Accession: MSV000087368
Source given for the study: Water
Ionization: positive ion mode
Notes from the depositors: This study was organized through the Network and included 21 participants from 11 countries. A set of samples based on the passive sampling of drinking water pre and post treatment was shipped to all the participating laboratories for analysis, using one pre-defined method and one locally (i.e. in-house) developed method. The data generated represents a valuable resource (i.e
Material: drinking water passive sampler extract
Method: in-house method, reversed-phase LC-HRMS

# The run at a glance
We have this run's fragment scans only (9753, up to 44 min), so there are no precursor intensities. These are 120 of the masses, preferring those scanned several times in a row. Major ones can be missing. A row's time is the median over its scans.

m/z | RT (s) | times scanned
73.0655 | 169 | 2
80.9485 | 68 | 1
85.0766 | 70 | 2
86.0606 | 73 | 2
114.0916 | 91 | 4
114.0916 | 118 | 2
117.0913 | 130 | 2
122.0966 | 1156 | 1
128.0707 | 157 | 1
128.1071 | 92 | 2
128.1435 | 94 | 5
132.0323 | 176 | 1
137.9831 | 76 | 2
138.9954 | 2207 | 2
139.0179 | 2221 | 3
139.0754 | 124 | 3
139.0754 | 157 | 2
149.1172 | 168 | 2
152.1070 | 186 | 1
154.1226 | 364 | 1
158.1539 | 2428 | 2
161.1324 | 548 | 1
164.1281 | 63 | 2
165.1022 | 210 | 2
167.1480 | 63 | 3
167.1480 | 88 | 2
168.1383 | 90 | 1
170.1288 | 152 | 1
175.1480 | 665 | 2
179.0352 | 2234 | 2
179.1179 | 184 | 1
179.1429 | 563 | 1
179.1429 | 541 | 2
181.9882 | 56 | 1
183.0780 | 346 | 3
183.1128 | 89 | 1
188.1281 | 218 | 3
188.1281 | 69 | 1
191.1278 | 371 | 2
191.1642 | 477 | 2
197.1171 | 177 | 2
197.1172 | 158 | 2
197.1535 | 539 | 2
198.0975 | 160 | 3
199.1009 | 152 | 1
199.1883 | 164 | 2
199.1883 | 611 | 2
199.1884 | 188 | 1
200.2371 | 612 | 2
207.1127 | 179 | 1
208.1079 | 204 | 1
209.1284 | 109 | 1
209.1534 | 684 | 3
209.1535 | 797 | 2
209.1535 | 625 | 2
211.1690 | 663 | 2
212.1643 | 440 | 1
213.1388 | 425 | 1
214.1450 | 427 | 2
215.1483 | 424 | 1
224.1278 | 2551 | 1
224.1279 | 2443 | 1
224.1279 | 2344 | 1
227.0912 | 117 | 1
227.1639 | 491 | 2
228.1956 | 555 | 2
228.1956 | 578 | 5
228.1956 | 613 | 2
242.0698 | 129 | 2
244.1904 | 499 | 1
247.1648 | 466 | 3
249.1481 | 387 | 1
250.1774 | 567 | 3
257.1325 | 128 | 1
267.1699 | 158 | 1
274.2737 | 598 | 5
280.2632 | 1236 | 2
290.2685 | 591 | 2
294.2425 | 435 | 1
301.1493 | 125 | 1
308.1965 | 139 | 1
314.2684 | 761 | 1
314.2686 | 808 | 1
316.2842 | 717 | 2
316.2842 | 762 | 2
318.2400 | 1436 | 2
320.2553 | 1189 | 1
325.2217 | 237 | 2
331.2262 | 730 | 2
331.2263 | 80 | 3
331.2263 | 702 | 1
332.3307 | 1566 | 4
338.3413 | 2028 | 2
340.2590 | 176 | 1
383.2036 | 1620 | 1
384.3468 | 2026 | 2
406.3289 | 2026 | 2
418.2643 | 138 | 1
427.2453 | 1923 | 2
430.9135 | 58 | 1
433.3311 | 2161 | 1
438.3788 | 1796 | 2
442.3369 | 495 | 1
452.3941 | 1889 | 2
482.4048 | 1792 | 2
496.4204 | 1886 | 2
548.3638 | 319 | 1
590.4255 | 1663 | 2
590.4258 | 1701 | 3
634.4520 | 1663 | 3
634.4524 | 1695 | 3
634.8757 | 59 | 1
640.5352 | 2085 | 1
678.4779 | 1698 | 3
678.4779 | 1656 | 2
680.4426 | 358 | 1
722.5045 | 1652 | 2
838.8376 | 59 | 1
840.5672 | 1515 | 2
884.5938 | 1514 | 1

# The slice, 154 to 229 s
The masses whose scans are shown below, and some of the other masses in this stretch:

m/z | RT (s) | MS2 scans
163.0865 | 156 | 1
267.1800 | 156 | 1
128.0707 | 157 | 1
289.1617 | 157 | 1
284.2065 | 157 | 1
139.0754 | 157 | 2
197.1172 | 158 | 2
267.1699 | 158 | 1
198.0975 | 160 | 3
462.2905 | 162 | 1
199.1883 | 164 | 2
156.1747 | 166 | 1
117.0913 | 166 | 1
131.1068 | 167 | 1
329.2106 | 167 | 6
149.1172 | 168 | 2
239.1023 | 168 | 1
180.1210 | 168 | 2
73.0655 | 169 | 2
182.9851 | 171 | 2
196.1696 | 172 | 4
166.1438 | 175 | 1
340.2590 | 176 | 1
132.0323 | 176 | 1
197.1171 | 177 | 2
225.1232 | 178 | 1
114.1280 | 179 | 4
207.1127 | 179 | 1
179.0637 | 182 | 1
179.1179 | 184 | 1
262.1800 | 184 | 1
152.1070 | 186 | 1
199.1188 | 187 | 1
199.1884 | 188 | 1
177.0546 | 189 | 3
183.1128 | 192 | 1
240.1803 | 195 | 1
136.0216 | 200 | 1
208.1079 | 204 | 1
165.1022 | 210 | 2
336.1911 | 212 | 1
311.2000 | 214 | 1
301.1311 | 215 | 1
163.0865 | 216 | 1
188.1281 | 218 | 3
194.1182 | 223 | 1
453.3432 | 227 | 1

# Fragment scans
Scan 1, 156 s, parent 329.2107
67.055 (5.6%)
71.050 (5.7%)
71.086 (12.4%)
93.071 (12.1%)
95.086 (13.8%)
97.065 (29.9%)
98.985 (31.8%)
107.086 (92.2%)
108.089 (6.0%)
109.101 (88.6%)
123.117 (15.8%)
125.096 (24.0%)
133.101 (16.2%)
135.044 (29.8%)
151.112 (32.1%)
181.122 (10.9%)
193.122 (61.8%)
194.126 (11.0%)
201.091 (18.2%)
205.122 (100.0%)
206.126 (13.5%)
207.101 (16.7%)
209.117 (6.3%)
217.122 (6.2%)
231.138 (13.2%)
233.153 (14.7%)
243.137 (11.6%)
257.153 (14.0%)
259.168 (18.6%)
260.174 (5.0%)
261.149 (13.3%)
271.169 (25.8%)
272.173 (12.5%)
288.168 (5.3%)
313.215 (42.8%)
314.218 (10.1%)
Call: Ion C21H29O3+, likely [M+H]+ of C21H28O3; structure open. Estimated probability 0.75.
Peak assignments: 67.055 = C5H7+ | 71.050 = C4H7O+ | 71.086 = C5H11+ | 93.071 = C7H9+ | 95.086 = C7H11+ | 97.065 = C6H9O+ | 107.086 = C8H11+ | 109.101 = C8H13+ | 123.117 = C9H15+ | 125.096 = C8H13O+ | 133.101 = C10H13+ loss of C11H16O3 | 135.044 = C8H7O2+ loss of C13H22O | 151.112 = C10H15O+ loss of C11H14O2 | 181.122 = C11H17O2+ loss of C10H12O | 193.122 = C12H17O2+ loss of C9H12O | 201.091 = C13H13O2+ loss of C8H16O | 205.122 = C13H17O2+ loss of C8H12O | 207.101 = C12H15O3+ loss of C9H14 | 209.117 = C12H17O3+ loss of C9H12 | 217.122 = C14H17O2+ loss of C7H12O | 231.138 = C15H19O2+ loss of C6H10O | 233.153 = C15H21O2+ loss of C6H8O | 243.137 = C16H19O2+ loss of C5H10O | 257.153 = C17H21O2+ loss of C4H8O | 259.168 = C17H23O2+ loss of C4H6O | 261.149 = C16H21O3+ loss of C5H8 | 271.169 = C18H23O2+ loss of C3H6O

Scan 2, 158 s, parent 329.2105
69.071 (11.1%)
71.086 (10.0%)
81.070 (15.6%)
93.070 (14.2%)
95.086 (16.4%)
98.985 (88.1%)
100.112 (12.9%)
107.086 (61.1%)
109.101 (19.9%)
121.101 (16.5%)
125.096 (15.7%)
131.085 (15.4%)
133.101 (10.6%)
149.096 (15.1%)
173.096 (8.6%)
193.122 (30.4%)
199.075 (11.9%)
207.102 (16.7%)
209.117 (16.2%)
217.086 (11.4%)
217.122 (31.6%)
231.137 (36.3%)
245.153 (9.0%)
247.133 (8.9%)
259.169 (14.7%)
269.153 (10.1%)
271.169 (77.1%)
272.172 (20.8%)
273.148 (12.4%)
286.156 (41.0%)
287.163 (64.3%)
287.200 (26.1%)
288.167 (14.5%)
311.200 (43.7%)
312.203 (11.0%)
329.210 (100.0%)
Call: Ion C21H29O3+, likely [M+H]+ of C21H28O3; structure open. Estimated probability 0.83. Likely class: Benzopyrans.
Possible structures for C21H28O3 [M+H]+ (probability): CCCCCc1cc(O)c2c(c1)OC(C)(C)C1=C2C(=O)C(C)CC1: 8% | CCCCCc1cc(O)c2c(c1)OC(C)(C)C1=C2CC(C)CC1=O: 8% | other: 84%
Peak assignments: 69.071 = C5H9+ | 71.086 = C5H11+ | 81.070 = C6H9+ | 93.070 = C7H9+ | 95.086 = C7H11+ | 107.086 = C8H11+ | 109.101 = C8H13+ | 121.101 = C9H13+ | 125.096 = C8H13O+ | 131.085 = C10H11+ loss of C11H18O3 | 133.101 = C10H13+ loss of C11H16O3 | 149.096 = C10H13O+ loss of C11H16O2 | 173.096 = C12H13O+ loss of C9H16O2 | 193.122 = C12H17O2+ loss of C9H12O | 199.075 = C13H11O2+ loss of C8H18O | 207.102 = C12H15O3+ loss of C9H14 | 209.117 = C12H17O3+ loss of C9H12 | 217.086 = C13H13O3+ loss of C8H16 | 217.122 = C14H17O2+ loss of C7H12O | 231.137 = C15H19O2+ loss of C6H10O | 245.153 = C16H21O2+ loss of C5H8O | 247.133 = C15H19O3+ loss of C6H10 | 259.169 = C17H23O2+ loss of C4H6O | 269.153 = C18H21O2+ loss of C3H8O | 271.169 = C18H23O2+ loss of C3H6O | 273.148 = C17H21O3+ loss of C4H8 | 286.156 = C18H22O3+• | 287.163 = C18H23O3+ loss of C3H6 | 287.200 = C19H27O2+ loss of C2H2O | 311.200 = C21H27O2+ loss of H2O | 329.210 = precursor

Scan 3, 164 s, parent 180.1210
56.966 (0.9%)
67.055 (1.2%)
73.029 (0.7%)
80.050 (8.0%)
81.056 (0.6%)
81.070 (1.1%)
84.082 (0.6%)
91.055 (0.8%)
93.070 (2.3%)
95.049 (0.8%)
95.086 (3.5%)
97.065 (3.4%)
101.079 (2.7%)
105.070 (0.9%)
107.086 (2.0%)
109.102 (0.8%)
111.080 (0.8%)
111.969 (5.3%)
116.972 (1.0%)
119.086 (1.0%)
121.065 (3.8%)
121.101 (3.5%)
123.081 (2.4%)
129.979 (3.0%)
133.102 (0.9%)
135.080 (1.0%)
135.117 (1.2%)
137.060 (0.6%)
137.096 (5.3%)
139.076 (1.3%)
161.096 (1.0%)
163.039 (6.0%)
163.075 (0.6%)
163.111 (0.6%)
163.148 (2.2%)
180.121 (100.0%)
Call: Formula: undetermined. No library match.

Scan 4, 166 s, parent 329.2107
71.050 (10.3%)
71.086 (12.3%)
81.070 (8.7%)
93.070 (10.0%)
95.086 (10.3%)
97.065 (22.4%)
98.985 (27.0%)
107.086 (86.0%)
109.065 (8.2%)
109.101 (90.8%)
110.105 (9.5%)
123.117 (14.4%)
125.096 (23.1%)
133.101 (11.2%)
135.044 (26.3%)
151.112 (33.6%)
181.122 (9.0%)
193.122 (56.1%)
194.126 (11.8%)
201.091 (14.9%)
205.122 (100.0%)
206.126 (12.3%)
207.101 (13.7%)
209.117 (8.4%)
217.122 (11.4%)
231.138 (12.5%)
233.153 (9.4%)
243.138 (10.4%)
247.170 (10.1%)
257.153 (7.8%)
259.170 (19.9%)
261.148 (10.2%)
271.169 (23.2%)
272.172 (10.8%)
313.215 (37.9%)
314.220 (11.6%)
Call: Ion C21H29O3+, likely [M+H]+ of C21H28O3; structure open. Estimated probability 0.75.
Peak assignments: 71.050 = C4H7O+ | 71.086 = C5H11+ | 81.070 = C6H9+ | 93.070 = C7H9+ | 95.086 = C7H11+ | 97.065 = C6H9O+ | 107.086 = C8H11+ | 109.065 = C7H9O+ | 109.101 = C8H13+ | 123.117 = C9H15+ | 125.096 = C8H13O+ | 133.101 = C10H13+ loss of C11H16O3 | 135.044 = C8H7O2+ loss of C13H22O | 151.112 = C10H15O+ loss of C11H14O2 | 181.122 = C11H17O2+ loss of C10H12O | 193.122 = C12H17O2+ loss of C9H12O | 201.091 = C13H13O2+ loss of C8H16O | 205.122 = C13H17O2+ loss of C8H12O | 207.101 = C12H15O3+ loss of C9H14 | 209.117 = C12H17O3+ loss of C9H12 | 217.122 = C14H17O2+ loss of C7H12O | 231.138 = C15H19O2+ loss of C6H10O | 233.153 = C15H21O2+ loss of C6H8O | 243.138 = C16H19O2+ loss of C5H10O | 247.170 = C16H23O2+ loss of C5H6O | 257.153 = C17H21O2+ loss of C4H8O | 259.170 = C17H23O2+ loss of C4H6O | 261.148 = C16H21O3+ loss of C5H8 | 271.169 = C18H23O2+ loss of C3H6O

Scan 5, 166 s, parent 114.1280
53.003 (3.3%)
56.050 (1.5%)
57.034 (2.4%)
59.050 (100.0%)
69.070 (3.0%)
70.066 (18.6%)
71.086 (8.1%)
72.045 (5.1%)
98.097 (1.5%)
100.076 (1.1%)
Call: Best ion formula, uncertain: C7H16N+. This scan alone may not settle the call. Some main peaks are unassigned, so the spectrum may be mixed.

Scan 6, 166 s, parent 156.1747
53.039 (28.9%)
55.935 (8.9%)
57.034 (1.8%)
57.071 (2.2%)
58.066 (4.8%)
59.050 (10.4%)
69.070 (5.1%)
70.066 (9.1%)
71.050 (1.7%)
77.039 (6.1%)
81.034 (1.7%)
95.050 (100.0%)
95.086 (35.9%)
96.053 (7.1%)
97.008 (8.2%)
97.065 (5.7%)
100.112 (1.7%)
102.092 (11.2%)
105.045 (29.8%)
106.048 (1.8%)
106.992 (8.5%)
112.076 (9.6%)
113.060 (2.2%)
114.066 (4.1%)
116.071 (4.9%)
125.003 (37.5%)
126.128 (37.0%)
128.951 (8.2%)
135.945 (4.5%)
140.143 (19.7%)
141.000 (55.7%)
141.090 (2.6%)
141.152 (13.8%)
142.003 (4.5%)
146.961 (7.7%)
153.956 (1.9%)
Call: Best ion formula, uncertain: C10H22N+. Some main peaks are unassigned, so the spectrum may be mixed.

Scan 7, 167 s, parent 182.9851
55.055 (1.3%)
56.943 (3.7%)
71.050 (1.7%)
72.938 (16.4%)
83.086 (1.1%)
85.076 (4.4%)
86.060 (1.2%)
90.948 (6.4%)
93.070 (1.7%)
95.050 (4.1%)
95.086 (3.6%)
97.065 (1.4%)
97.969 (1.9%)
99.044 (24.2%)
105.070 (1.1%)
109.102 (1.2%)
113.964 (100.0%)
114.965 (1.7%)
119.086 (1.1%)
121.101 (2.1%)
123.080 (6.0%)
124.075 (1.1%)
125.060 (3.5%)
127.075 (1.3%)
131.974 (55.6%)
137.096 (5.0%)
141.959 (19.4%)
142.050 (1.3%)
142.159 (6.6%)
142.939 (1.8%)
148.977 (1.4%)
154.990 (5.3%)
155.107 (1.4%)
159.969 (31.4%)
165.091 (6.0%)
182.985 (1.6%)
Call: Likely inorganic or metal-containing ion. Estimated probability 0.80.

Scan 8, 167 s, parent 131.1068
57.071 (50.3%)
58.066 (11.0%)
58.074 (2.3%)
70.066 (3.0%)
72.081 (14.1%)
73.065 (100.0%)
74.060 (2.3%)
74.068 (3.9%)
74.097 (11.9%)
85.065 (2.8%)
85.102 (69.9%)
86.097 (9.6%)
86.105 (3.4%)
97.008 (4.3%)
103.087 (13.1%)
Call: Ion C7H15O2+, likely [M+H]+ of C7H14O2; structure open. Estimated probability 0.92.
Peak assignments: 57.071 = C4H9+ loss of C3H6O2 | 73.065 = C4H9O+ loss of C3H6O | 85.102 = C6H13+ loss of CH2O2

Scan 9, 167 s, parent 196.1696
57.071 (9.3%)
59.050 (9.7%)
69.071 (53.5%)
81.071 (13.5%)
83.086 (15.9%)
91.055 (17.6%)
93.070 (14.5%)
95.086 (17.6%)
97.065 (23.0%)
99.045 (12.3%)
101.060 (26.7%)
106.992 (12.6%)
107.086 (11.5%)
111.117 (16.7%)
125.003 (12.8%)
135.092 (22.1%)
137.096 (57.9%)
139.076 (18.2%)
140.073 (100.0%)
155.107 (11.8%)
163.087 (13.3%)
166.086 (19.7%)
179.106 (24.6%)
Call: The ion is C12H22NO+. This scan alone may not settle the call. Some main peaks are unassigned, so the spectrum may be mixed.

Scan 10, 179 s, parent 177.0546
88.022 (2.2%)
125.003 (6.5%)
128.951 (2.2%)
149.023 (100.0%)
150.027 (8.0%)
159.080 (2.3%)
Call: [M+H-H2O]+ of C10H10O4: Monoethyl phthalate, CCOC(=O)c1ccccc1C(=O)O, or an isomer much like it. Estimated probability 0.92.
Possible structures for C10H10O4 [M+H-H2O]+ (probability): Monoethyl phthalate, CCOC(=O)c1ccccc1C(=O)O: 46% | other: 54%
Peak assignments: 149.023 = C8H5O3+ loss of C2H4

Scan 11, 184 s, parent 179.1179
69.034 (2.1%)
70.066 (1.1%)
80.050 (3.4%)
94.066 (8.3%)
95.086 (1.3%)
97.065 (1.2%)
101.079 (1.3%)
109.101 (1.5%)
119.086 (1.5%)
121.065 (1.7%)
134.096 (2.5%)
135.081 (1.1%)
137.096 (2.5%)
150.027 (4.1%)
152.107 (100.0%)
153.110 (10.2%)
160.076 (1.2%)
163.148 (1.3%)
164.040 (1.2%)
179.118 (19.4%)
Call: The ion is C10H15N2O+. Estimated probability 1.00.
Peak assignments: 94.066 = C6H8N+ loss of C4H7NO | 152.107 = C9H14NO+ loss of HCN | 179.118 = precursor

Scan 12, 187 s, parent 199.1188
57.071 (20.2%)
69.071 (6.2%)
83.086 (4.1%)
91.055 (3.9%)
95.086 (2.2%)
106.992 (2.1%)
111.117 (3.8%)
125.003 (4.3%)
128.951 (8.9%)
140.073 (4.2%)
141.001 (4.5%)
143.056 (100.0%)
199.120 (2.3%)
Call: Ion C8H15N4O2+, likely [M+H]+ of C8H14N4O2; structure open. Estimated probability 0.92.
Peak assignments: 57.071 = C4H9+ loss of C4H6N4O2 | 69.071 = C5H9+ loss of C3H6N4O2 | 83.086 = C6H11+ loss of C2H4N4O2 | 143.056 = C4H7N4O2+ loss of C4H8 | 199.120 = precursor

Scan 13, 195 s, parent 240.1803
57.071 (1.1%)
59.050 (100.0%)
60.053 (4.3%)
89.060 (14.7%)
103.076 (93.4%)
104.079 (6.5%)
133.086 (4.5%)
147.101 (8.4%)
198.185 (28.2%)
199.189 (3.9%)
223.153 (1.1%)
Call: The ion is C10H26NO5+. This ion alone may not settle the call. Estimated probability 0.97.
Peak assignments: 59.050 = C3H7O+ | 89.060 = C4H9O2+ | 103.076 = C5H11O2+ | 147.101 = C7H15O3+

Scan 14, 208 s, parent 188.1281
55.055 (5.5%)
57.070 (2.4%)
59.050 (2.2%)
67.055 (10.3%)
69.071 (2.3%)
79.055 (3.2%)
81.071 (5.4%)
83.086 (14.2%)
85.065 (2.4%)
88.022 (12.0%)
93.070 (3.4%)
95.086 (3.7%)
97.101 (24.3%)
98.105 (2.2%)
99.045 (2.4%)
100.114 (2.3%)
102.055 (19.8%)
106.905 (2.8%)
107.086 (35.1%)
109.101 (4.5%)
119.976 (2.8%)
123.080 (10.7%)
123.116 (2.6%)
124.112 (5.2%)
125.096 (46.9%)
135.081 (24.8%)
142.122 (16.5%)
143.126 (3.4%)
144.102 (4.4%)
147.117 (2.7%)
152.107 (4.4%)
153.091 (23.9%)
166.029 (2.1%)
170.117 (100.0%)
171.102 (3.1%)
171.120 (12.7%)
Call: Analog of Azelaic acid (O=C(O)CCCCCCCC(=O)O); mass difference -0.9840, +HN -O. (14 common, 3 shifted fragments) So [M+H]+ of C9H17NO3. The scaffold is a hypothesis.
Peak assignments: 55.055 = C4H7+ loss of C5H11NO3 | 67.055 = C5H7+ loss of C4H11NO3 | 69.071 = C5H9+ loss of C4H9NO3 | 79.055 = C6H7+ | 81.071 = C6H9+ loss of C3H9NO3 | 83.086 = C6H11+ loss of C3H7NO3 | 85.065 = C5H9O+ loss of C4H9NO2 | 93.070 = C7H9+ | 97.101 = C7H13+ loss of C2H5NO3 | 107.086 = C8H11+ | 109.101 = C8H13+ loss of CH5NO3 | 124.112 = C8H14N+ loss of CH2O2 + H2O | 125.096 = C8H13O+ loss of CH5NO2 | 135.081 = C9H11O+ loss of 2 H2O + NH3 | 142.122 = C8H16NO+ loss of CH2O2 | 152.107 = C9H14NO+ loss of 2 H2O | 153.091 = C9H13O2+ loss of H2O + NH3 | 170.117 = C9H16NO2+ loss of H2O | 171.102 = C9H15O3+ loss of NH3

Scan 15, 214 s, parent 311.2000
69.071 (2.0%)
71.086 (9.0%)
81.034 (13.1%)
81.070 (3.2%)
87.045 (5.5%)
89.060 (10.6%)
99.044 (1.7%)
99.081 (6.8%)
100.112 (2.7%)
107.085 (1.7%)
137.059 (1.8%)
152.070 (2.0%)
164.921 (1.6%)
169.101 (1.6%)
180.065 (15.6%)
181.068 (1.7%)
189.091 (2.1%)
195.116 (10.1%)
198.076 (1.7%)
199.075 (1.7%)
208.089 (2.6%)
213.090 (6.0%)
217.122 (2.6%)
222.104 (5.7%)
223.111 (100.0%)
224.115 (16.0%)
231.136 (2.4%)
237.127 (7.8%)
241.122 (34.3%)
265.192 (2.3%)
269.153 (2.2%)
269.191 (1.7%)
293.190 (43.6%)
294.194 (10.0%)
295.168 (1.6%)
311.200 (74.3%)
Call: [M+H]+ of C21H26O2: Cannabinol, CCCCCc1cc(O)c2c(c1)OC(C)(C)c1ccc(C)cc1-2, or an isomer much like it. Estimated probability 0.96. Likely class: Benzopyrans.
Possible structures for C21H26O2 [M+H]+ (probability): Cannabinol, CCCCCc1cc(O)c2c(c1)OC(C)(C)c1ccc(C)cc1-2: 36% | Cannabinodiol, C=C(C)c1ccc(C)cc1-c1c(O)cc(CCCCC)cc1O: 5% | 6,6,10-trimethyl-3-pentylbenzo[c]chromen-1-ol, CCCCCc1cc(O)c2c(c1)OC(C)(C)c1cccc(C)c1-2: 4% | other: 55%
Peak assignments: 71.086 = C5H11+ | 81.034 = C5H5O+ | 87.045 = C4H7O2+ | 99.081 = C6H11O+ | 195.116 = C15H15+ loss of C6H12O2 | 213.090 = C14H13O2+ loss of C7H14 | 223.111 = C16H15O+ loss of C5H12O | 237.127 = C17H17O+ loss of C4H10O | 241.122 = C16H17O2+ loss of C5H10 | 293.190 = C21H25O+ loss of H2O | 311.200 = precursor

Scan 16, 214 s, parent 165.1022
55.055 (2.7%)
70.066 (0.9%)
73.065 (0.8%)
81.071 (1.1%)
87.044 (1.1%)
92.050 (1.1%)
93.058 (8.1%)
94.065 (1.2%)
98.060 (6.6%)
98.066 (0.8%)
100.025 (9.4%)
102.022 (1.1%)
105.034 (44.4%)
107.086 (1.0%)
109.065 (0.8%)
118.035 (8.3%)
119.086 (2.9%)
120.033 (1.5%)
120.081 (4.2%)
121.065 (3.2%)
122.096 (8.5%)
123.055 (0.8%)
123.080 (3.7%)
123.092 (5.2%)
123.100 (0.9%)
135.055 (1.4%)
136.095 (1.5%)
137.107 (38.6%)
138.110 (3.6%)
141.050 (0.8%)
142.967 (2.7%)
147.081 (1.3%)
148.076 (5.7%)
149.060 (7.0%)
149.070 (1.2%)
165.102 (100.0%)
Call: The ion is C9H13N2O+. Estimated probability 0.92.
Peak assignments: 55.055 = C4H7+ loss of C5H6N2O | 93.058 = C6H7N+• | 98.060 = C5H8NO+ loss of C4H5N | 105.034 = C7H5O+ loss of C2H8N2 | 120.081 = C8H10N+ loss of CH3NO | 121.065 = C8H9O+ loss of CH4N2 | 122.096 = C8H12N+ loss of HNCO | 123.080 = C8H11O+ loss of CH2N2 | 123.092 = C7H11N2+ loss of C2H2O | 137.107 = C8H13N2+ loss of CO | 148.076 = C9H10NO+ loss of NH3 | 165.102 = precursor

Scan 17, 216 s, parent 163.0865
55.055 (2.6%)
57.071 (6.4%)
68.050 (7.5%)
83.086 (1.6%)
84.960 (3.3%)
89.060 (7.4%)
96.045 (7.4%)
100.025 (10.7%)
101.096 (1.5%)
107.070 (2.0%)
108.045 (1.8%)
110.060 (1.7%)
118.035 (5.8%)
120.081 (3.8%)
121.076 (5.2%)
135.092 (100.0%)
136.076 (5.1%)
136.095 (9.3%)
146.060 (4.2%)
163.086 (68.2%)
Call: The ion is C9H11N2O+. Estimated probability 0.96.
Possible structures for C9H10N2O [M+H]+ (probability): 4-(2-formylpyrrol-1-yl)butanenitrile, N#CCCCn1cccc1C=O: 8% | 4-(5-formyl-1H-pyrrol-2-yl)butanenitrile, N#CCCCc1ccc(C=O)[nH]1: 4% | bis(1H-pyrrol-2-yl)methanol, OC(c1ccc[nH]1)c1ccc[nH]1: 3% | other: 85%
Peak assignments: 68.050 = C4H6N+ loss of C5H5NO | 96.045 = C5H6NO+ loss of C4H5N | 121.076 = C7H9N2+ loss of C2H2O | 135.092 = C8H11N2+ loss of CO | 136.076 = C8H10NO+ loss of HCN | 146.060 = C9H8NO+ loss of NH3 | 163.086 = precursor

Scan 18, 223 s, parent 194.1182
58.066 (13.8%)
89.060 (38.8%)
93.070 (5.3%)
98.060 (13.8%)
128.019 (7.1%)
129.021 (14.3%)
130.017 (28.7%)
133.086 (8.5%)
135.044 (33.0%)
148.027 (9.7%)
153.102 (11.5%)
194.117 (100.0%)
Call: Ion C11H16NO2+, likely [M+H]+ of C11H15NO2; structure open. Estimated probability 0.91.
Possible structures for C11H15NO2 [M+H]+ (probability): CNC(C)Cc1cccc(C(=O)O)c1 (in silico): 7% | 1,3-Benzodioxolylbutanamine, CCC(N)Cc1ccc2c(c1)OCO2: 4% | other: 89%
Peak assignments: 58.066 = C3H8N+ loss of C8H8O2 | 93.070 = C7H9+ loss of C4H7NO2 | 98.060 = C5H8NO+ loss of C6H8O | 135.044 = C8H7O2+ loss of C3H9N | 194.117 = precursor

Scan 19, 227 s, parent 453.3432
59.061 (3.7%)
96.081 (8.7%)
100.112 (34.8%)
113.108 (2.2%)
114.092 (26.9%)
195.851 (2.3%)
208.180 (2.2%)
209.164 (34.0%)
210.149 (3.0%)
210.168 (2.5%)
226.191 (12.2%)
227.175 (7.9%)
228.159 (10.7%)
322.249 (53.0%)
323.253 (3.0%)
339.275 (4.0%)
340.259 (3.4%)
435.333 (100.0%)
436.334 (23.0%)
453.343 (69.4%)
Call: The ion is C24H45N4O4+. Estimated probability 0.98.
Peak assignments: 96.081 = C6H10N+ | 100.112 = C6H14N+ | 114.092 = C6H12NO+ | 209.164 = C12H21N2O+ | 226.191 = C12H24N3O+ | 227.175 = C12H23N2O2+ | 228.159 = C12H22NO3+ | 322.249 = C18H32N3O2+ loss of C6H13NO2 | 339.275 = C18H35N4O2+ loss of C6H10O2 | 435.333 = C24H43N4O3+ loss of H2O | 453.343 = precursor

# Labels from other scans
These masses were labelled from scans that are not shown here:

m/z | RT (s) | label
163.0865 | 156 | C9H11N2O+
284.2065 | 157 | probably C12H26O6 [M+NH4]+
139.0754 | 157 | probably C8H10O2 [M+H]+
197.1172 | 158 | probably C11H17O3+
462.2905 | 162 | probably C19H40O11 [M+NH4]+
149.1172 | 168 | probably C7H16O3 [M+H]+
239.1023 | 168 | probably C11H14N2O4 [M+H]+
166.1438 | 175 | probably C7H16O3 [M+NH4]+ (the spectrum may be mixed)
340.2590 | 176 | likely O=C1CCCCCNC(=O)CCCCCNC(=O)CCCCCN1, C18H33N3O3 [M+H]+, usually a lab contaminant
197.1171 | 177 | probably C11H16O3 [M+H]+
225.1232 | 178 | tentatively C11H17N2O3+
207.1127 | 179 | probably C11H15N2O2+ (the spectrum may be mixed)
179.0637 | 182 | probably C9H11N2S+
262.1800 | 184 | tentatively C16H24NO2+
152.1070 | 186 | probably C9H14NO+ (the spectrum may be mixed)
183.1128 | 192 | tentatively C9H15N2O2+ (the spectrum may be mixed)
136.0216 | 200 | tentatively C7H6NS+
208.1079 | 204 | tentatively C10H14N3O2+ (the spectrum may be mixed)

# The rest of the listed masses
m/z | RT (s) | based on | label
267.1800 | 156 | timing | probably [M+H]+ of the molecule that gives 284.2065 (C12H26O6)
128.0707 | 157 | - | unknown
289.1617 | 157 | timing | probably [M+Na]+ of the molecule that gives 284.2065 (C12H26O6)
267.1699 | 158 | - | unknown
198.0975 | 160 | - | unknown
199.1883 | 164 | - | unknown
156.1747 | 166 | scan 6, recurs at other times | tentatively C10H22N+ (the spectrum may be mixed) (perhaps background, or a peak's tail)
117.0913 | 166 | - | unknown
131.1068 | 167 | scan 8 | probably C7H14O2 [M+H]+
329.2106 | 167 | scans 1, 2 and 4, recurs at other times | probably C21H28O3 [M+H]+ (perhaps background, or a peak's tail)
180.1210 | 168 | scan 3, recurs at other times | unknown (perhaps background, or a peak's tail)
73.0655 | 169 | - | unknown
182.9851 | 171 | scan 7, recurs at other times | probably an inorganic or metal-containing ion (perhaps background, or a peak's tail)
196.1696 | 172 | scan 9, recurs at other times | probably C12H22NO+ (the spectrum may be mixed) (perhaps background, or a peak's tail)
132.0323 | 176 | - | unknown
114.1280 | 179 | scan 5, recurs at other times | tentatively C7H16N+ (the spectrum may be mixed) (perhaps background, or a peak's tail)
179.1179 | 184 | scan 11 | C10H15N2O+
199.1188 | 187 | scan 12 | probably C8H14N4O2 [M+H]+
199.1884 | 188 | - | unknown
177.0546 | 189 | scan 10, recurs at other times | Monoethyl phthalate or an isomer, C10H10O4 [M+H-H2O]+, usually a lab contaminant (perhaps background, or a peak's tail)
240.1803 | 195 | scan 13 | probably C10H26NO5+
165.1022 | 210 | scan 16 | C9H13N2O+
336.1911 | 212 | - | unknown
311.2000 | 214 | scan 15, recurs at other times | Cannabinol or an isomer, C21H26O2 [M+H]+ (perhaps background, or a peak's tail)
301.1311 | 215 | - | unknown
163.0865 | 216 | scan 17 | C9H11N2O+
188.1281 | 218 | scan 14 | probably C9H17NO3 [M+H]+
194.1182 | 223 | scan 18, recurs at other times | probably C11H15NO2 [M+H]+ (perhaps background, or a peak's tail)
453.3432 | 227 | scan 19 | C24H45N4O4+

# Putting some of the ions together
- At 157 s, 3 masses probably come from one molecule, C12H26O6: 284.2065 [M+NH4]+, 267.1800 [M+H]+ and 289.1617 [M+Na]+.